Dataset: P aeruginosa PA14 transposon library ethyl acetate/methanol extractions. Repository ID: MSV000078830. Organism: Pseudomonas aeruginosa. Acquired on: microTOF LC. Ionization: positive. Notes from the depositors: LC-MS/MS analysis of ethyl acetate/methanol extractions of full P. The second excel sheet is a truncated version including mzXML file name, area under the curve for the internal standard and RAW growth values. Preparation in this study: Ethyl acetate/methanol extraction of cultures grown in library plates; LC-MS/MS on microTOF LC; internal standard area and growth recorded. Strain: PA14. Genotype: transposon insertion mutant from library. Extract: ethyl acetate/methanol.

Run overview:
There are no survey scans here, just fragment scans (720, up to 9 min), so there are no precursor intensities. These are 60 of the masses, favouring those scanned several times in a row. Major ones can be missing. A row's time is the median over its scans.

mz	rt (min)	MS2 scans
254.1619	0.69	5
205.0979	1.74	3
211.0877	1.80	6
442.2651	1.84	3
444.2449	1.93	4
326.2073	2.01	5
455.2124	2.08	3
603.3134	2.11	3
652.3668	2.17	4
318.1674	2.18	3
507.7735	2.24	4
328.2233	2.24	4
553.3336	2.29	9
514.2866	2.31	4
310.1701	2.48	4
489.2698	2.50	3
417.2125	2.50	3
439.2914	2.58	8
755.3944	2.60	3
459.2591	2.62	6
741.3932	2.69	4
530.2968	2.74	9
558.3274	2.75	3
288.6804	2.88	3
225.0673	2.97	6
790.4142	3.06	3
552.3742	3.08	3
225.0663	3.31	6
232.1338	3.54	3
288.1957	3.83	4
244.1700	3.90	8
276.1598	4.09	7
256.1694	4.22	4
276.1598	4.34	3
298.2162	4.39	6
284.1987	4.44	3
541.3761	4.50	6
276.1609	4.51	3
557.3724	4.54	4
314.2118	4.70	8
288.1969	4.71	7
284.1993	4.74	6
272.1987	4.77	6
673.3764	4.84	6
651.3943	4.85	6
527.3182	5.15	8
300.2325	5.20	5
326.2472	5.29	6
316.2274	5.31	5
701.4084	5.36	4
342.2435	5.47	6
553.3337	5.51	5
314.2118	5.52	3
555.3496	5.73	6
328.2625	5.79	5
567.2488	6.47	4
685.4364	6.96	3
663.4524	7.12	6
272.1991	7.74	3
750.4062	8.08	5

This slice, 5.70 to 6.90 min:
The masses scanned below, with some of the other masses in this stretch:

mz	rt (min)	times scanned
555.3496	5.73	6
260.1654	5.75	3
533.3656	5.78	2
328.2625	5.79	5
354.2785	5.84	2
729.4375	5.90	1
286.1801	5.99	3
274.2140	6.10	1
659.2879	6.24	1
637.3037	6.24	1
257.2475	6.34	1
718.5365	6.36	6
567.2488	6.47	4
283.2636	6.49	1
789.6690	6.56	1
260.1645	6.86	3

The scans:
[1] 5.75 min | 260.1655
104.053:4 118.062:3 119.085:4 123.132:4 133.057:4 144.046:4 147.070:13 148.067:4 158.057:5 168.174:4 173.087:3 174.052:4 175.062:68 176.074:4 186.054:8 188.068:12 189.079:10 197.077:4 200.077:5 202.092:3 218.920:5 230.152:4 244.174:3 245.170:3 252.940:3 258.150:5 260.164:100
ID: [M+H]+ of C16H21NO2; a weak lead is 2-heptyl-3-hydroxy-4(1H)-Quinolone, CCCCCCCc1nc2ccccc2c(O)c1O or something close to it. Class: Quinolines and derivatives.
Assigned peaks: m/z 260.164 C16H22NO2+ (precursor); m/z 230.152 C15H20NO+ (CH2O lost); m/z 144.046 C9H6NO+ (C7H16O lost); m/z 119.085 C9H11+ (C7H11NO2 lost)
Possible structures for C16H21NO2 [M+H]+ (probability): 23% 2-heptyl-3-hydroxy-4(1H)-Quinolone, CCCCCCCc1nc2ccccc2c(O)c1O; 77% something else

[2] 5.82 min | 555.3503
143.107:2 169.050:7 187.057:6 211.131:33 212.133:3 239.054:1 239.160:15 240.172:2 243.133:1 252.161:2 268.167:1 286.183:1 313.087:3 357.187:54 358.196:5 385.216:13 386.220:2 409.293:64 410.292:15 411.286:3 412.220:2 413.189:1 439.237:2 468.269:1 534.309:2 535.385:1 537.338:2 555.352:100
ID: [M+Na]+ of C28H52O9; a weak lead is CCCCCCCCCC(CC(=O)O)OC(=O)CC(CCCCCCC)OC1OC(C)C(O)C(O)C1O or something close to it. Class: Fatty Acyls.
Assigned peaks: m/z 555.352 C28H52NaO9+ (precursor); m/z 409.293 C22H42NaO5+ (C6H10O4 lost); m/z 385.216 C18H34NaO7+ (C10H18O2 lost); m/z 239.160 C12H24NaO3+; m/z 187.057 C6H12NaO5+; m/z 169.050 C8H9O4+
Possible structures for C28H52O9 [M+Na]+ (probability): 40% CCCCCCCCCC(CC(=O)O)OC(=O)CC(CCCCCCC)OC1OC(C)C(O)C(O)C1O; 15% CCCCCCCCCC(CC(=O)OC(CCCCCCC)CC(=O)O)OC1OC(C)C(O)C(O)C1O; 45% something else

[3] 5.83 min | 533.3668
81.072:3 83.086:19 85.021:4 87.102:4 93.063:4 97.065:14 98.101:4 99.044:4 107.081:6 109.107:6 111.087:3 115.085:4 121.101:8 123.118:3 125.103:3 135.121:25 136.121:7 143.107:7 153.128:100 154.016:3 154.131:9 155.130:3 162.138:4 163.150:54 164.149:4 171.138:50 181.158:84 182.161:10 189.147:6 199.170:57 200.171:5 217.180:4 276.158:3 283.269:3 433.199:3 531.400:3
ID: Comes out with scan 2, and together they fit one molecule, C28H52O9, as [M+Na]+ there and [M+H]+ here. From this scan alone: [M+H]+ of C28H52O9; a weak lead is CCCCCCCCCC(CC(=O)OC(CCCCCCC)CC(=O)O)OC1OC(C)C(O)C(O)C1O or something close to it. Class: Fatty Acyls.
Assigned peaks: m/z 199.170 C12H23O2+; m/z 189.147 C10H21O3+; m/z 181.158 C12H21O+; m/z 171.138 C10H19O2+; m/z 153.128 C10H17O+; m/z 143.107 C8H15O2+; m/z 121.101 C9H13+; m/z 97.065 C6H9O+; m/z 83.086 C6H11+
Possible structures for C28H52O9 [M+H]+ (probability): 26% CCCCCCCCCC(CC(=O)OC(CCCCCCC)CC(=O)O)OC1OC(C)C(O)C(O)C1O; 18% CCCCCCCCCC(CC(=O)O)OC(=O)CC(CCCCCCC)OC1OC(C)C(O)C(O)C1O; 56% something else

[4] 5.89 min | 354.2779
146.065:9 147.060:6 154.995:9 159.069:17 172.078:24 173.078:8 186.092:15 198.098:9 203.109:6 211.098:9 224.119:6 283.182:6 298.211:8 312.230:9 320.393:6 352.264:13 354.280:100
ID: Tentative composition C24H36NO+. A better scan would help confirm this.

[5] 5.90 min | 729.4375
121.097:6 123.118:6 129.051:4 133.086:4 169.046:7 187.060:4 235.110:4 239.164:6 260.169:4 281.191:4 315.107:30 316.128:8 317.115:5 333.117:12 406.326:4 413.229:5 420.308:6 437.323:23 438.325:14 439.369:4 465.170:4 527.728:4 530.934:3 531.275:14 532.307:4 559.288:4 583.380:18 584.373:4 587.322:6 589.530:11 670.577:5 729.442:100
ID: C36H66NaO13+; most likely C36H66O13 as [M+Na]+. No structure assigned. A better scan would help confirm this.
Assigned peaks: m/z 729.442 C36H66NaO13+ (precursor); m/z 583.380 C30H56NaO9+ (C6H10O4 lost); m/z 281.191 C20H25O+; m/z 187.060 C8H11O5+; m/z 169.046 C6H10NaO4+; m/z 133.086 C6H13O3+; m/z 129.051 C4H10NaO3+; m/z 123.118 C9H15+
Possible structures for C36H66O13 [M+Na]+ (probability): 16% CCCCCCCCCCCC(CC(=O)OC(CCCCCCC)CC(=O)O)OC1OC(C)C(O)C(O)C1OC1OC(C)C(O)C(O)C1O (in silico); 84% something else

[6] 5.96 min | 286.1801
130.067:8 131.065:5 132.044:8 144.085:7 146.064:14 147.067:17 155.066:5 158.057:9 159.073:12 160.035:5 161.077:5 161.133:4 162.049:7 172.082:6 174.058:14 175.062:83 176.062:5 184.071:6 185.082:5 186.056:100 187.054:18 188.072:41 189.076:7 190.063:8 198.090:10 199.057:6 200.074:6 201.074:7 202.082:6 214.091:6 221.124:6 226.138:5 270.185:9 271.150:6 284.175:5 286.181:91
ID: Likely calcium adduct ion: CaC15H29NNa+.

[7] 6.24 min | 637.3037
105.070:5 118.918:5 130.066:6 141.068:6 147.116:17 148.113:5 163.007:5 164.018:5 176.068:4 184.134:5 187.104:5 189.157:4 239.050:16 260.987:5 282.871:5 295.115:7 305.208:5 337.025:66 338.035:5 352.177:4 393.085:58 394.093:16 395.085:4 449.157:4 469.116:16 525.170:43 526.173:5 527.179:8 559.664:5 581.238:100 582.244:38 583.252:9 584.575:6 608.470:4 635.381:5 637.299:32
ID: Tentative composition C33H51O8P2+.
Assigned peaks: m/z 637.299 C33H51O8P2+ (precursor); m/z 583.252 C29H45O8P2+ (C4H6 lost); m/z 581.238 C29H43O8P2+ (C4H8 lost); m/z 469.116 C21H27O8P2+ (C12H24 lost); m/z 393.085 C15H23O8P2+; m/z 305.208 C19H29O3+; m/z 260.987 C12H7O3P2+; m/z 147.116 C11H15+; m/z 105.070 C8H9+
Possible structures for C33H50O8P2 [M+H]+ (probability): 47% CC(C)(C)c1ccc(OP2(=O)OCC3(CO2)COP(=O)(Oc2ccc(C(C)(C)C)cc2C(C)(C)C)OC3)c(C(C)(C)C)c1; 53% something else

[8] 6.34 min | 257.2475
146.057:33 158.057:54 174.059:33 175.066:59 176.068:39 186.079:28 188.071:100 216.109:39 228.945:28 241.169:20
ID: Tentative composition C16H33O2+. A better scan would help confirm this. Much of the strong signal is not assigned to this ion.

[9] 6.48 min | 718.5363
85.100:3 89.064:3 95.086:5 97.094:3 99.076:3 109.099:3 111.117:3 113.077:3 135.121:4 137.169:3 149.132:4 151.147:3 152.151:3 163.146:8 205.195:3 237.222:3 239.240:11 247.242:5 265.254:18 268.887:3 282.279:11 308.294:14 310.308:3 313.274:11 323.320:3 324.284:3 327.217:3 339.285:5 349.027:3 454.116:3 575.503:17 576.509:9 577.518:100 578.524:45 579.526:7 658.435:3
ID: C39H77NO8P+; most likely C39H76NO8P as [M+H]+. No structure assigned. A better scan would help confirm this.
Assigned peaks: m/z 578.524 C33H73NO4P+ (C6H4O4 lost); m/z 577.518 C37H69O4+ (C2H8NO4P lost); m/z 576.509 C33H71NO4P+ (C6H6O4 lost); m/z 575.503 C37H67O4+; m/z 313.274 C19H37O3+; m/z 308.294 C20H38NO+; m/z 282.279 C18H36NO+; m/z 265.254 C18H33O+; m/z 247.242 C18H31+; m/z 149.132 C11H17+; m/z 95.086 C7H11+

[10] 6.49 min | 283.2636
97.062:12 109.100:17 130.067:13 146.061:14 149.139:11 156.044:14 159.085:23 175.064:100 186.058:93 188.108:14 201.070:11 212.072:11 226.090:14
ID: Tentative composition C18H35O2+. A better scan would help confirm this. Much of the strong signal is not assigned to this ion.

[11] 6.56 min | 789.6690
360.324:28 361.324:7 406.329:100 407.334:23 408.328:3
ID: Tentative composition C46H90N2NaO6+.
Assigned peaks: m/z 361.324 C23H41N2O+

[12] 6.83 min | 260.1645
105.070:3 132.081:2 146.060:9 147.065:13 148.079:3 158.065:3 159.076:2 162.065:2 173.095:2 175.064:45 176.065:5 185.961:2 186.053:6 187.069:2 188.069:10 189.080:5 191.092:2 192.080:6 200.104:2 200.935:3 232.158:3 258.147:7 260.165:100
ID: C16H22NO2+; most likely C16H21NO2 as [M+H]+. No structure assigned.
Assigned peaks: m/z 260.165 C16H22NO2+ (precursor); m/z 188.069 C11H10NO2+ (C5H12 lost); m/z 173.095 C12H13O+ (C4H9NO lost); m/z 146.060 C9H8NO+ (C7H14O lost); m/z 132.081 C9H10N+ (C7H12O2 lost); m/z 105.070 C8H9+ (C8H13NO2 lost)
Possible structures for C16H21NO2 [M+H]+ (probability): 38% 2-heptyl-3-hydroxy-4(1H)-Quinolone, CCCCCCCc1nc2ccccc2c(O)c1O; 62% something else

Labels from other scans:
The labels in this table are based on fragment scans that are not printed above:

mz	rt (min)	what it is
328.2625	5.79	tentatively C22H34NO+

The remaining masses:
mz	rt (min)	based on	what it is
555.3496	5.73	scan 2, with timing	tentatively CCCCCCCCCC(CC(=O)O)OC(=O)CC(CCCCCCC)OC1OC(C)C(O)C(O)C1O or an isomer, C28H52O9 [M+Na]+, though it may just be [M+Na]+ of the molecule that gives 533.3656 (C28H52O9)
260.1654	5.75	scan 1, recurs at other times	tentatively 2-heptyl-3-hydroxy-4(1H)-Quinolone or an isomer, C16H21NO2 [M+H]+ (perhaps background, or a peak's tail)
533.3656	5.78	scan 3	tentatively CCCCCCCCCC(CC(=O)OC(CCCCCCC)CC(=O)O)OC1OC(C)C(O)C(O)C1O or an isomer, C28H52O9 [M+H]+
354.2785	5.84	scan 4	tentatively C24H36NO+
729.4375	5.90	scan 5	probably C36H66O13 [M+Na]+
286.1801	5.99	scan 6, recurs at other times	probably a calcium adduct ion (perhaps background, or a peak's tail)
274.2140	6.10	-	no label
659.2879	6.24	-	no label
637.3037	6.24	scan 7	tentatively C33H51O8P2+
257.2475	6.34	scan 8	tentatively C16H33O2+ (the spectrum may be mixed)
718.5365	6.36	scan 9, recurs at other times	probably C39H76NO8P [M+H]+ (perhaps background, or a peak's tail)
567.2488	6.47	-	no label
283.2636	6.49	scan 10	tentatively C18H35O2+ (the spectrum may be mixed)
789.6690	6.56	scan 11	tentatively C46H90N2NaO6+
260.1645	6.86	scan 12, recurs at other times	probably C16H21NO2 [M+H]+ (perhaps background, or a peak's tail)